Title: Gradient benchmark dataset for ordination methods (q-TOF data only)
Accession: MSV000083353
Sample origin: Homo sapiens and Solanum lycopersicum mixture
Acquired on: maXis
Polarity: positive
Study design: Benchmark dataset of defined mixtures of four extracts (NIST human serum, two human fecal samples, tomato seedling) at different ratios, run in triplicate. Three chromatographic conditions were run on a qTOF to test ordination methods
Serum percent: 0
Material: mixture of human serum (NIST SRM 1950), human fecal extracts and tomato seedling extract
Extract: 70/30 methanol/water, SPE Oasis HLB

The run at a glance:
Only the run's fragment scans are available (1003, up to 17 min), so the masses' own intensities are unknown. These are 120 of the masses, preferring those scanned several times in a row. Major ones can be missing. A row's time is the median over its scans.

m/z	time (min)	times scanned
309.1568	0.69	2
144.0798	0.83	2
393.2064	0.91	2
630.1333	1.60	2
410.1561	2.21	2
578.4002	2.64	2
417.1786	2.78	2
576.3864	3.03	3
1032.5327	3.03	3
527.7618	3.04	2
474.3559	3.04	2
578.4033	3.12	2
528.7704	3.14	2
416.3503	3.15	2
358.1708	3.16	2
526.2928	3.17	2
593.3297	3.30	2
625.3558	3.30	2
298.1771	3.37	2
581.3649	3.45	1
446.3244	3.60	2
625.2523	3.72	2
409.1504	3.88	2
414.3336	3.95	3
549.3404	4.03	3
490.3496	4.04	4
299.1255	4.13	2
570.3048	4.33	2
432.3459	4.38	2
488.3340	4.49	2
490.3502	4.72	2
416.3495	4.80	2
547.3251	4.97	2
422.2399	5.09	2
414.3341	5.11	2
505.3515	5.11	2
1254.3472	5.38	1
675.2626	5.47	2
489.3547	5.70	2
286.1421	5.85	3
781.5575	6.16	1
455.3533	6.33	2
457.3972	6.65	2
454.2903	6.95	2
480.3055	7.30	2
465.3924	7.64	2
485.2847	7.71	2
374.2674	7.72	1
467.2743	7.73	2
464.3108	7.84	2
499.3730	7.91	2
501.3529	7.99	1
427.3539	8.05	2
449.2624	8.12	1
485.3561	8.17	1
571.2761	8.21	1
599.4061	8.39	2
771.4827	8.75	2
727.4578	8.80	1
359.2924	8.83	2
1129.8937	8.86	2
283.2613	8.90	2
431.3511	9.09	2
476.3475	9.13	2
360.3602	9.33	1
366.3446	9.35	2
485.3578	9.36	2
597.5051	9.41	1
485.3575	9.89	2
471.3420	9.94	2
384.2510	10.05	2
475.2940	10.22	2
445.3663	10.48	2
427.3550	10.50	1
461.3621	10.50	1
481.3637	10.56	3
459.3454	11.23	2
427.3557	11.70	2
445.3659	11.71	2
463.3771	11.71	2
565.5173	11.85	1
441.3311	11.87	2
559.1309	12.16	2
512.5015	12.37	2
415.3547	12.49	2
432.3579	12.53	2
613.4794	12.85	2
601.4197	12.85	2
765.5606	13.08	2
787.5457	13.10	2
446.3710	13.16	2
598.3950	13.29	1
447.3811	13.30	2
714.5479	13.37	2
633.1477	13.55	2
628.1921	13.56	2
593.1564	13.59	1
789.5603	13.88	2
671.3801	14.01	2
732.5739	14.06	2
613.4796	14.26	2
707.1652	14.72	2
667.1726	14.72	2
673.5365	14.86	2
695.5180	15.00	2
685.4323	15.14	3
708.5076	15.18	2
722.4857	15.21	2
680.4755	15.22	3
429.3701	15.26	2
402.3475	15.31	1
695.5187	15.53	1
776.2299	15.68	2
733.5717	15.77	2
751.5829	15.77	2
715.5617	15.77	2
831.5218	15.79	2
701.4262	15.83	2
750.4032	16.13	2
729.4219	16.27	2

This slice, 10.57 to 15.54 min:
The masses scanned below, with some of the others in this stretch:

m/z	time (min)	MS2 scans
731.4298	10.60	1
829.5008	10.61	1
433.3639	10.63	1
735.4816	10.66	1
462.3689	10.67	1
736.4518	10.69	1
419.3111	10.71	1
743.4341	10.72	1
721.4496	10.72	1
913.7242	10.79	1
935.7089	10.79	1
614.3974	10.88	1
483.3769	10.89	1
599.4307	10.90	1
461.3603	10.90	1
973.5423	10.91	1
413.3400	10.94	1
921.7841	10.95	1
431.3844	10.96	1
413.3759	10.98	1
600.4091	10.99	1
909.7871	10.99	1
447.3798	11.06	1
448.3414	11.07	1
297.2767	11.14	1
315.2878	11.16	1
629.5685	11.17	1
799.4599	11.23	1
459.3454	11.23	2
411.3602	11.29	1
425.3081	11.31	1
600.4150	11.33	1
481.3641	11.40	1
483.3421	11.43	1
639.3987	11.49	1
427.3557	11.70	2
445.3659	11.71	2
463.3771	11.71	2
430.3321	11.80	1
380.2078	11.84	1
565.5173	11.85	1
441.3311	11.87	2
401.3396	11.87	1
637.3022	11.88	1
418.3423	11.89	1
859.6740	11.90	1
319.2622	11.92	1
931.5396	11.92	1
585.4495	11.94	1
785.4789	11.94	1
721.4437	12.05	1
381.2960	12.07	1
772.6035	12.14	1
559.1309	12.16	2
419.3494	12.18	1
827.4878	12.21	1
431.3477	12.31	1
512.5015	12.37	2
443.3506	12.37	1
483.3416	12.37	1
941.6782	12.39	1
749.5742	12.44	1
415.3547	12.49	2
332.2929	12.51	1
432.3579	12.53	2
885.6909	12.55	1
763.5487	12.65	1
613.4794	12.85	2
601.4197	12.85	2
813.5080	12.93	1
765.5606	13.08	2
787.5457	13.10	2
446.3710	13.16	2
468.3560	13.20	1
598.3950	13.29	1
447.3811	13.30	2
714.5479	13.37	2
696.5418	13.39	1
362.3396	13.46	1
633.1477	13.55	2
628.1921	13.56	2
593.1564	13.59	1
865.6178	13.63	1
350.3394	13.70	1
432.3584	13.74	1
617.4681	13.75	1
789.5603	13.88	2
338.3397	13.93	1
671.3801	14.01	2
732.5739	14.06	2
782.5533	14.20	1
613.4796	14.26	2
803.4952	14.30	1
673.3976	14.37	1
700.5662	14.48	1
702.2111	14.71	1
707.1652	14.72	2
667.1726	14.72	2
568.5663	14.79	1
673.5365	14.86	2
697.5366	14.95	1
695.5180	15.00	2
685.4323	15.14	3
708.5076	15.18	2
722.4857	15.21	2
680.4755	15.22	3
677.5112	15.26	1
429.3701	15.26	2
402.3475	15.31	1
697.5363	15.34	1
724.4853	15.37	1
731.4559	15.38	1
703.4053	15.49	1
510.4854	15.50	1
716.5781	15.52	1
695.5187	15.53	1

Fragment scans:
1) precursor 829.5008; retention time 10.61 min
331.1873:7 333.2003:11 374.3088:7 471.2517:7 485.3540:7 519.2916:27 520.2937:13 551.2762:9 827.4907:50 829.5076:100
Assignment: Unknown.

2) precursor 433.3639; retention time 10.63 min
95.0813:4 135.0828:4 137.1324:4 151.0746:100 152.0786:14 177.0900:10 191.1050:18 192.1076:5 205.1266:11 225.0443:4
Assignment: Formula candidates: C28H49O3+ 0.19.

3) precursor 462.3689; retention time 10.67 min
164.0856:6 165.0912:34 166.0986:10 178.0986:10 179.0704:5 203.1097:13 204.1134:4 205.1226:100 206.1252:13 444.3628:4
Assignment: Low-mass fragments fit 165.0912 C10H13O2+. Formula candidates: C25H53NO4P+ 0.28.

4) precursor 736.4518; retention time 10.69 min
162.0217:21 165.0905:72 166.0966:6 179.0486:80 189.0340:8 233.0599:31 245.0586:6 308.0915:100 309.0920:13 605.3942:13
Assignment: Ion C39H66N3O8S+, likely [M+H]+ of C39H65N3O8S; structure open. Estimated probability 0.89.
Peaks: 162.0217 = C5H8NO3S+ | 165.0905 = C10H13O2+ | 233.0599 = C16H9O2+

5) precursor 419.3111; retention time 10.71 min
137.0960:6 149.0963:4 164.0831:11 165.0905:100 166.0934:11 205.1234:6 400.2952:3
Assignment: Ion C26H43O4+, likely [M+H]+ of C26H42O4; structure open. Estimated probability 0.76.
Peaks: 137.0960 = C9H13O+ | 164.0831 = C10H12O2+• | 165.0905 = C10H13O2+
Chance of each structure for C26H42O4 [M+H]+: 11'-Carboxy-alpha-chromanol, Cc1c(C)c2c(c(C)c1O)CCC(C)(CCCC(C)CCCC(C)CCC(=O)O)O2: 50% | CCCCCCOCCCCCCC(=O)C1(C)CCc2c(C)c(O)c(C)c(C)c2O1: 3% | other: 47%

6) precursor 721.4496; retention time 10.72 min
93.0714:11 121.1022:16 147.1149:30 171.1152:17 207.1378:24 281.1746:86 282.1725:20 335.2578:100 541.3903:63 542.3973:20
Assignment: Losses from the precursor: C6H12O6 to 541.3903.

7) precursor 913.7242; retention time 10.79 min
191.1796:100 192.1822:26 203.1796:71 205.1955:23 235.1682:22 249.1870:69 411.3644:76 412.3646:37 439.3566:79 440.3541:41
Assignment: Ion formula C60H97O6+; adduct and structure open. Estimated probability 0.96.
Peaks: 191.1796 = C14H23+ | 203.1796 = C15H23+ | 205.1955 = C15H25+ | 235.1682 = C15H23O2+ | 439.3566 = C30H47O2+

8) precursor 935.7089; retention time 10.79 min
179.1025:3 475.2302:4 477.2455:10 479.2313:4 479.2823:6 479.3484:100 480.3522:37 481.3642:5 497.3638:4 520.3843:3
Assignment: Ion formula probably C60H96NaO6+. Estimated probability 0.79.
Peaks: 479.3484 = C30H48NaO3+ | 481.3642 = C30H50NaO3+

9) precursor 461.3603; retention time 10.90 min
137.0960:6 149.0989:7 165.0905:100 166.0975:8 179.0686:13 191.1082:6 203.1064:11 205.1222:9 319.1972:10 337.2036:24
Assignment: Ion C29H49O4+, likely [M+H]+ of C29H48O4; structure open. Estimated probability 0.75. Class: Prenol lipids.
Peaks: 137.0960 = C9H13O+ | 165.0905 = C10H13O2+ | 203.1064 = C13H15O2+ | 205.1222 = C13H17O2+
Chance of each structure for C29H48O4 [M+H]+: 13'-carboxy-alpha-tocopherol, Cc1c(C)c2c(c(C)c1O)CCC(C)(CCCC(C)CCCC(C)CCCC(C)C(=O)O)O2: 21% | Cc1c(O)cc2c(c1C)OC(C)(CCCC(C)C(CCC(C)CCCC(C)C)C(=O)O)CC2: 4% | other: 75%

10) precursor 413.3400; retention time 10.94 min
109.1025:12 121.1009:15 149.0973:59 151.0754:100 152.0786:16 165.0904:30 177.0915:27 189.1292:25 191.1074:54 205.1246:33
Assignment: Low-mass fragments fit 151.0754 C9H11O2+, 121.1009 C9H13+.

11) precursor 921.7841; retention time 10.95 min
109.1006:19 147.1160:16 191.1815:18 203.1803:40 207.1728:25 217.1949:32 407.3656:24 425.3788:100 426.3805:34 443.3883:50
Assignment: Ion formula C60H105O6+; adduct and structure open.

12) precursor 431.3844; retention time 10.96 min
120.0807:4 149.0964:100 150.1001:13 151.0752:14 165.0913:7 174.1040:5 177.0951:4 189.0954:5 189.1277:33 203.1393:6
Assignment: Tentatively alpha-Tocopherol, Cc1c(C)c2c(c(C)c1O)CCC(C)(CCCC(C)CCCC(C)CCCC(C)C)O2 or a related isomer (C29H50O2, [M+H]+). Estimated probability 0.57. Class: Prenol lipids.
Peaks: 149.0964 = C10H13O+ | 151.0752 = C9H11O2+ | 165.0913 = C10H13O2+ | 189.1277 = C13H17O+
Chance of each structure for C29H50O2 [M+H]+: alpha-Tocopherol, Cc1c(C)c2c(c(C)c1O)CCC(C)(CCCC(C)CCCC(C)CCCC(C)C)O2: 6% | Cc1cc(C)c2c(c1C)OC(C)(CCCC(C)CCCC(C)CCCC(C)C)C(O)C2: 6% | Cc1cc(C)c2c(c1C)OC(C)(CCCC(C)CCCC(C)CCCC(C)CO)CC2 (in silico): 6% | Cc1c(C)c2c(c(C)c1O)CC(C)(CCCC(C)CCCC(C)CCCC(C)C)OC2: 4% | other: 78%

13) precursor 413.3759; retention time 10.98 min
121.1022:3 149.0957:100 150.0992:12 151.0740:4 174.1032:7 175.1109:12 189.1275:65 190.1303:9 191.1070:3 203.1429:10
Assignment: Tentatively alpha-Tocopherol, Cc1c(C)c2c(c(C)c1O)CCC(C)(CCCC(C)CCCC(C)CCCC(C)C)O2 or a related isomer (C29H50O2, [M+H-H2O]+). Estimated probability 0.61. Class: Prenol lipids.
Peaks: 149.0957 = C10H13O+ | 175.1109 = C12H15O+ | 189.1275 = C13H17O+ | 203.1429 = C14H19O+

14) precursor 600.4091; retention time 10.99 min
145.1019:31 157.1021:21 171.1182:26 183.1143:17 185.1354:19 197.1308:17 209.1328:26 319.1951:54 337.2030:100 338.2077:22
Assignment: No confident match or formula.

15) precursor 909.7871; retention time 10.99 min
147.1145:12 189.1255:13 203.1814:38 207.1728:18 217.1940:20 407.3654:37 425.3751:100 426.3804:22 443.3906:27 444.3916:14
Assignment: Ion formula probably C59H105O6+.

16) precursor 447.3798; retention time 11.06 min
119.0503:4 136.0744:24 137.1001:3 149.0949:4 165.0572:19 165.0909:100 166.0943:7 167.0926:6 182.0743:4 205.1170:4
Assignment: Ion C29H51O3+, likely [M+H]+ of C29H50O3; structure open. Estimated probability 0.81. Class: Prenol lipids.
Peaks: 165.0909 = C10H13O2+
Chance of each structure for C29H50O3 [M+H]+: Cc1c(C)c2c(c(C)c1O)CCC(C)(CCCC(C)CC(O)CC(C)CCCC(C)C)O2: 29% | Cc1c(C)c2c(c(C)c1O)CCC(C)(CCCC(C)CCCC(C)CCCC(C)(C)O)O2: 13% | Cc1c(C)c2c(c(C)c1O)CCC(C)(CCCC(C)CCCC(C)CCC(O)C(C)C)O2: 8% | 13-hydroxy-alpha-tocopherol, Cc1c(C)c2c(c(C)c1O)CCC(C)(CCCC(C)CCCC(C)CCCC(C)CO)O2: 7% | Cc1c(C)c2c(c(C)c1O)CCC(C)(CCCCCCCCCCCCCCCCO)O2: 5% | other: 38%

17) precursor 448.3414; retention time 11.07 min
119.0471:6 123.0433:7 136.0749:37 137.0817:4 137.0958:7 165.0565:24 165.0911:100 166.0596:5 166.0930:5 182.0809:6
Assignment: Ion formula C27H46NO4+; adduct and structure open. Estimated probability 1.00. Class: Carboxylic acids and derivatives.
Peaks: 123.0433 = C7H7O2+ | 136.0749 = C8H10NO+ | 137.0958 = C9H13O+ | 165.0565 = C12H7N+• | 165.0911 = C10H13O2+ | 182.0809 = C9H12NO3+

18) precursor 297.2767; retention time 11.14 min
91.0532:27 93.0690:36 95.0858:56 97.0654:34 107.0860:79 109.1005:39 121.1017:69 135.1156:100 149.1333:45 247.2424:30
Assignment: Ion C19H37O2+, likely [M+H]+ of C19H36O2; structure open. Estimated probability 0.81. Class: Fatty Acyls.
Peaks: 91.0532 = C7H7+ | 93.0690 = C7H9+ | 95.0858 = C7H11+ | 97.0654 = C6H9O+ | 107.0860 = C8H11+ | 109.1005 = C8H13+ loss of C11H24O2 | 121.1017 = C9H13+ | 135.1156 = C10H15+

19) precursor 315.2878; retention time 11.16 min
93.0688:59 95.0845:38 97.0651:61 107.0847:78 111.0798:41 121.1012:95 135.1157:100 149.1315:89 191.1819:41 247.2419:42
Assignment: Ion C19H39O3+, likely [M+H]+ of C19H38O3; structure open. Estimated probability 0.98. Class: Fatty Acyls.
Peaks: 93.0688 = C7H9+ | 95.0845 = C7H11+ | 97.0651 = C6H9O+ | 107.0847 = C8H11+ | 111.0798 = C7H11O+ | 121.1012 = C9H13+ | 135.1157 = C10H15+ | 149.1315 = C11H17+ | 247.2419 = C18H31+

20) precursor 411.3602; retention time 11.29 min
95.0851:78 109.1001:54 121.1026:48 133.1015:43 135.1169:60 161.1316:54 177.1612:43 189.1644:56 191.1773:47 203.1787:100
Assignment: Ion C29H47O+, likely [M+H]+ of C29H46O; structure open. Estimated probability 0.82.
Peaks: 95.0851 = C7H11+ | 109.1001 = C8H13+ | 133.1015 = C10H13+ | 135.1169 = C10H15+ | 161.1316 = C12H17+ | 203.1787 = C15H23+
Chance of each structure for C29H46O [M+H]+: CC1(C)CCC2CCC3(C)C(=CCC4C5(C)CCC(=O)C(C)(C)C5CCC43C)C2C1: 26% | CC1CCC2(C)CCC3(C)C(=CCC4C5(C)CCC(=O)C(C)C5CCC43C)C2C1C: 3% | other: 71%

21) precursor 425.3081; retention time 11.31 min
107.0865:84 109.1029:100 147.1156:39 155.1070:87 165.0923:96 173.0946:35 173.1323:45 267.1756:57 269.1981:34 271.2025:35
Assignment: Low-mass fragments fit 173.1323 C13H17+.

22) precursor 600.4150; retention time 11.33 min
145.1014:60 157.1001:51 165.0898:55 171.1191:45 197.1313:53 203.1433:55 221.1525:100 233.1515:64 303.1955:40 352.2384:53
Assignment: Low-mass fragments fit 145.1014 C11H13+.

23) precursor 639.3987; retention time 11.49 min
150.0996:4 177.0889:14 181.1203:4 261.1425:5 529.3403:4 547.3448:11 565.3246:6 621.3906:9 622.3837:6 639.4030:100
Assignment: Losses from the precursor: H2O to 621.3906.

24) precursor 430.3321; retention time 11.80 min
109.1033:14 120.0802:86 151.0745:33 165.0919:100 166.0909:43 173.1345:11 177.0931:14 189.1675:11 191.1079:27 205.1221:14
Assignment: Low-mass fragments fit 120.0802 C8H10N+. Possible markers: 120.0802 (phenylalanine immonium).

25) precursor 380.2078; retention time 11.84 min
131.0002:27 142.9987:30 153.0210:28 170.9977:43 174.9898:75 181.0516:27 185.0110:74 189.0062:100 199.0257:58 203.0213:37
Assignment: Reads as metal adduct ion. Estimated probability 0.60.

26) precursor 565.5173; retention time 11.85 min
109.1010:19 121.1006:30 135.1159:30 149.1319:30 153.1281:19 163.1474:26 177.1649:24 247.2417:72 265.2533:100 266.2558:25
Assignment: Ion formula C36H69O4+; adduct and structure open. Estimated probability 1.00.
Peaks: 109.1010 = C8H13+ | 121.1006 = C9H13+ | 135.1159 = C10H15+ | 149.1319 = C11H17+ | 163.1474 = C12H19+ | 247.2417 = C18H31+

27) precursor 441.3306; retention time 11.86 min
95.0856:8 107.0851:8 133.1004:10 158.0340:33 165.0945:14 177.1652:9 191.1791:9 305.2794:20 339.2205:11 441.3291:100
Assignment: Low-mass fragments fit 133.1004 C10H13+, 107.0851 C8H11+, 95.0856 C7H11+.

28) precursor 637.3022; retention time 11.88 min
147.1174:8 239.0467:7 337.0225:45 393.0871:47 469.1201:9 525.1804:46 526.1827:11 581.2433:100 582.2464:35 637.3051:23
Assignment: Ion formula probably C33H51O8P2+. Estimated probability 0.58.
Peaks: 147.1174 = C11H15+ | 239.0467 = C11H12O4P+ | 337.0225 = C11H15O8P2+ | 525.1804 = C25H35O8P2+ loss of C8H16 | 581.2433 = C29H43O8P2+ loss of C4H8 | 637.3051 = C33H51O8P2+ (precursor)
Chance of each structure for C33H50O8P2 [M+H]+: CC(C)(C)c1ccc(OP2(=O)OCC3(CO2)COP(=O)(Oc2ccc(C(C)(C)C)cc2C(C)(C)C)OC3)c(C(C)(C)C)c1: 47% | other: 53%

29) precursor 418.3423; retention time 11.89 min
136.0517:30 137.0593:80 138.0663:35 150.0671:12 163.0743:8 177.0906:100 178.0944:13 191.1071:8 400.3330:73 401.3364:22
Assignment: Losses from the precursor: H2O to 400.3330. Formula candidates: C23H49NO3P+ 0.25.

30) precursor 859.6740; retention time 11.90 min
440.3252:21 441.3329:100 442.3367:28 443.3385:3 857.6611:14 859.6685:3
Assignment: Ion formula probably C54H92NaO6+. Estimated probability 0.88. Class: Steroids and steroid derivatives.
Peaks: 440.3252 = C27H45NaO3+• | 441.3329 = C27H46NaO3+

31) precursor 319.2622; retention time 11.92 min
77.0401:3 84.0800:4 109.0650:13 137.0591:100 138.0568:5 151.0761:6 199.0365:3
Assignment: Ion C21H35O2+, likely [M+H]+ of C21H34O2; structure open. Estimated probability 0.76.
Peaks: 109.0650 = C7H9O+ | 137.0591 = C8H9O2+ loss of C13H26
Chance of each structure for C21H34O2 [M+H]+: CCCCCCCCCCCCCCC1=CC(=O)C(C)=CC1=O (in silico): 12% | CCCCCCCCCCCCCCC1=CC(=O)C=C(C)C1=O (in silico): 3% | other: 85%

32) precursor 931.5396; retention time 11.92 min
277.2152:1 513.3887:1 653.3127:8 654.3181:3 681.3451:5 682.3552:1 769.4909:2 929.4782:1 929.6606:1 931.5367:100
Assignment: Losses from the precursor: C6H10O5 to 769.4909.

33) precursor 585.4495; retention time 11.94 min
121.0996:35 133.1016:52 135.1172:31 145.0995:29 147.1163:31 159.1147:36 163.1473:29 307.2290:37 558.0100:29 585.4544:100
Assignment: Low-mass fragments fit 163.1473 C12H19+, 147.1163 C11H15+.

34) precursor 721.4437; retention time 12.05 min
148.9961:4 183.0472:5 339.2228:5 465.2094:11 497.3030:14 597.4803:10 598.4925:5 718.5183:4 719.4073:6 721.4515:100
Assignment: No confident match or formula.

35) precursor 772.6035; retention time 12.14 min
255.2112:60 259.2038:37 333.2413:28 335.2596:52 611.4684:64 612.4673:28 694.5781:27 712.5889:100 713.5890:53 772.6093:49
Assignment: Unknown.

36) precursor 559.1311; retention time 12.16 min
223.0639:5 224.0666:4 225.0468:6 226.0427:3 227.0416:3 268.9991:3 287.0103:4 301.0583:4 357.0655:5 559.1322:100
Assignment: Unassigned.

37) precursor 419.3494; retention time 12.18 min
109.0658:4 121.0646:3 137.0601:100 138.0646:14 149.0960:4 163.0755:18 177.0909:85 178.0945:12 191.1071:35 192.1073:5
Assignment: Tentatively Cc1cc(O)cc2c1OC(C)(CCCC(C)CCCC(C)CCCC(C)CO)CC2 or a related isomer (C27H46O3, [M+H]+). Estimated probability 0.52. Class: Prenol lipids.
Peaks: 137.0601 = C8H9O2+ | 149.0960 = C10H13O+ | 163.0755 = C10H11O2+ | 177.0909 = C11H13O2+ | 191.1071 = C12H15O2+
Chance of each structure for C27H46O3 [M+H]+: Cc1cc(O)cc2c1OC(C)(CCCC(C)CCCC(C)CCCC(C)CO)CC2: 49% | other: 51%

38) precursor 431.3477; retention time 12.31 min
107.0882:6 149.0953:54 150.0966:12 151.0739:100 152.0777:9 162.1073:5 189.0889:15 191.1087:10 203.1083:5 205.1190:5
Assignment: Ion formula probably C28H47O3+. A better scan would help confirm this.

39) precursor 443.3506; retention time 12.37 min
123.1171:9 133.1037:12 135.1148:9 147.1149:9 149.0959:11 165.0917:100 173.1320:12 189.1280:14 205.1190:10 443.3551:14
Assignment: Ion formula C29H47O3+; adduct and structure open. A better scan would help confirm this.

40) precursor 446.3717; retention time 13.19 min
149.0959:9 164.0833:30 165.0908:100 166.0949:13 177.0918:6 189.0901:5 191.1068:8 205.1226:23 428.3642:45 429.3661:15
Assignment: Formula C27H47N3O2 ([M+H]+), rings plus double bonds: 6. No structure assigned.
Peaks: 149.0959 = C10H13O+ | 164.0833 = C10H12O2+• | 165.0908 = C10H13O2+ | 189.0901 = C12H13O2+ | 191.1068 = C12H15O2+ | 205.1226 = C13H17O2+ | 428.3642 = C27H46N3O+ loss of H2O

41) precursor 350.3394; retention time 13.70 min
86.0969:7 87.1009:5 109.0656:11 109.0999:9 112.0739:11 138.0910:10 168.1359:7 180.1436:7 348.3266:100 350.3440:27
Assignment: Ion C23H44NO+, likely [M+H]+ of C23H43NO; structure open.

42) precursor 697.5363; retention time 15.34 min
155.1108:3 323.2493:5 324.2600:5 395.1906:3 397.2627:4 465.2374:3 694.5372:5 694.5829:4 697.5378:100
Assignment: Ion formula probably C42H74NaO6+. This ion alone may not settle the call.

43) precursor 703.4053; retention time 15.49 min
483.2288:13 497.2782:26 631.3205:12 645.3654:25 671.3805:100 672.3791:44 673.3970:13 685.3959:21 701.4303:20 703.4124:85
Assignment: Losses from the precursor: H2O to 685.3959, CH2O to 673.3970, CH4O to 671.3805.

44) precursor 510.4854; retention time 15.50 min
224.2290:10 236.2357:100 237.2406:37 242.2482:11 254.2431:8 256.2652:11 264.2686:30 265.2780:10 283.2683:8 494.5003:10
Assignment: Ion formula C32H64NO3+; adduct and structure open. A better scan would help confirm this.

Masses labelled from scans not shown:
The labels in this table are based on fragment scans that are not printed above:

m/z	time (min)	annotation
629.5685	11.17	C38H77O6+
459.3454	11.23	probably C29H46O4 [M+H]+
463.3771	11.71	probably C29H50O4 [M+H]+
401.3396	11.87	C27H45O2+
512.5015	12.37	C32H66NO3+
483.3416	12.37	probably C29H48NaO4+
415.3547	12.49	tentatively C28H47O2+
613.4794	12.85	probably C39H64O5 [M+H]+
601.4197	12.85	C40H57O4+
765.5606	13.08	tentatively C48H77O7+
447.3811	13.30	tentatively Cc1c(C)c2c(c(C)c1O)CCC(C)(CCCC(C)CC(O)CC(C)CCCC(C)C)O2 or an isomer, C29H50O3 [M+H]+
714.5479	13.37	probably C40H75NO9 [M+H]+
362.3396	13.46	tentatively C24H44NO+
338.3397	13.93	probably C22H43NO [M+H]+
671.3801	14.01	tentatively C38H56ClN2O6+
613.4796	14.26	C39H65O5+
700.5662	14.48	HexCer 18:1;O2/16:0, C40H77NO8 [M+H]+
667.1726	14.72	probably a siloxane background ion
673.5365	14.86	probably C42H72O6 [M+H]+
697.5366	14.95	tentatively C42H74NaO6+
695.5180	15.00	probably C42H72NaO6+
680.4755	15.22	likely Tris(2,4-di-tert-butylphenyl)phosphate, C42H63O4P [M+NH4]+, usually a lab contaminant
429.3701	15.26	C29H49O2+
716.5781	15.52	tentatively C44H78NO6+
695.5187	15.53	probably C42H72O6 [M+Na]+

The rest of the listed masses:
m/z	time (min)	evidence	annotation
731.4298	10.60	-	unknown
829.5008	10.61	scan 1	unknown
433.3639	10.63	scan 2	unknown
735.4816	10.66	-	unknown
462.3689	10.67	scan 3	unknown
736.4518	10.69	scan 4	probably C39H65N3O8S [M+H]+
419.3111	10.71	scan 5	probably C26H42O4 [M+H]+
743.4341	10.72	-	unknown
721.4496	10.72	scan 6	unknown
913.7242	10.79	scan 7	C60H97O6+
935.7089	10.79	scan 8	tentatively C60H96NaO6+
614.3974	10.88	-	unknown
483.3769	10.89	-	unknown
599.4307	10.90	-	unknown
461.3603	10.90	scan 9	probably C29H48O4 [M+H]+
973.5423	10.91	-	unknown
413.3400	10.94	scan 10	unknown
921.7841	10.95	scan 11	probably C60H105O6+
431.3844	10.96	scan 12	tentatively alpha-Tocopherol or an isomer, C29H50O2 [M+H]+
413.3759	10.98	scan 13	tentatively alpha-Tocopherol or an isomer, C29H50O2 [M+H-H2O]+
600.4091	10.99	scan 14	unknown
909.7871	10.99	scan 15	tentatively C59H105O6+
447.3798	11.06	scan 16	probably C29H50O3 [M+H]+
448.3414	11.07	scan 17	C27H46NO4+
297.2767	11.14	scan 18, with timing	probably [M+H-H2O]+ of the molecule that gives 315.2878 (C19H38O3)
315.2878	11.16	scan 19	probably C19H38O3 [M+H]+
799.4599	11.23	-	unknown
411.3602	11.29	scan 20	probably C29H46O [M+H]+
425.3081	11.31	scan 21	unknown
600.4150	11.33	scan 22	unknown
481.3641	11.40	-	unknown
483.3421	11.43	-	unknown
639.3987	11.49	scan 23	unknown
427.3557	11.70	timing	probably [M+H-2H2O]+ of the molecule that gives 463.3771 (C29H50O4)
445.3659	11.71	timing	probably [M+H-H2O]+ of the molecule that gives 463.3771 (C29H50O4)
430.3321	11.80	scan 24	unknown
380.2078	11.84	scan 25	probably a metal adduct ion
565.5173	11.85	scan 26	C36H69O4+
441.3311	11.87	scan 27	unknown
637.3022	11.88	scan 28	tentatively C33H51O8P2+
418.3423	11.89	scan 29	unknown
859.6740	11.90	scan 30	tentatively C54H92NaO6+
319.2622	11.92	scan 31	probably C21H34O2 [M+H]+
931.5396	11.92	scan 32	unknown
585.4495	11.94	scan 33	unknown
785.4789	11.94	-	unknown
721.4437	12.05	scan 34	unknown
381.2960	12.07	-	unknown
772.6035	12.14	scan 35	unknown
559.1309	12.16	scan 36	unknown
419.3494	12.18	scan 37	tentatively Cc1cc(O)cc2c1OC(C)(CCCC(C)CCCC(C)CCCC(C)CO)CC2 or an isomer, C27H46O3 [M+H]+
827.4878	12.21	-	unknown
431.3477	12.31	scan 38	tentatively C28H47O3+
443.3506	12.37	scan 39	probably C29H47O3+
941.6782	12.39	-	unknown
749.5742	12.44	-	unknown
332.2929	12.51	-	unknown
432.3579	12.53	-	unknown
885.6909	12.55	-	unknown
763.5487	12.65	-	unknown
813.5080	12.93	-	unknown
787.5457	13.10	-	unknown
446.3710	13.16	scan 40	probably C27H47N3O2 [M+H]+
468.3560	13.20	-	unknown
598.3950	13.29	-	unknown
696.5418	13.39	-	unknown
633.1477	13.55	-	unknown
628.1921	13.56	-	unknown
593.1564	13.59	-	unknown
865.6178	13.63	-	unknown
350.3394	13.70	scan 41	probably C23H43NO [M+H]+
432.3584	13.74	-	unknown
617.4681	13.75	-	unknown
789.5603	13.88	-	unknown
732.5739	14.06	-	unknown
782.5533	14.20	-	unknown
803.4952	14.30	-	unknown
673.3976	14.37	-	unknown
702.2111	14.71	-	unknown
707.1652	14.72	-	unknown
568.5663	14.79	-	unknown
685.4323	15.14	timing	probably [M+Na]+ of the molecule that gives 680.4755 (likely Tris(2,4-di-tert-butylphenyl)phosphate), usually a lab contaminant
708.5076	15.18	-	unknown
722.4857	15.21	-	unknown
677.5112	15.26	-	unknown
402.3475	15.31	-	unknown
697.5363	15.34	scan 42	tentatively C42H74NaO6+
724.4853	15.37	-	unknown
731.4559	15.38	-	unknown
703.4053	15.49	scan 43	unknown
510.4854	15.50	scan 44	probably C32H64NO3+

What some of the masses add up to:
- At 11.16 min, 2 masses probably come from one molecule, C19H38O3: 315.2878 [M+H]+ and 297.2767 [M+H-H2O]+.
- At 11.71 min, 3 masses probably come from one molecule, C29H50O4: 463.3771 [M+H]+, 445.3659 [M+H-H2O]+ and 427.3557 [M+H-2H2O]+.
- At 15.22 min, 2 masses probably come from one molecule, likely Tris(2,4-di-tert-butylphenyl)phosphate (C42H63O4P), usually a lab contaminant: 680.4755 [M+NH4]+ and 685.4323 [M+Na]+.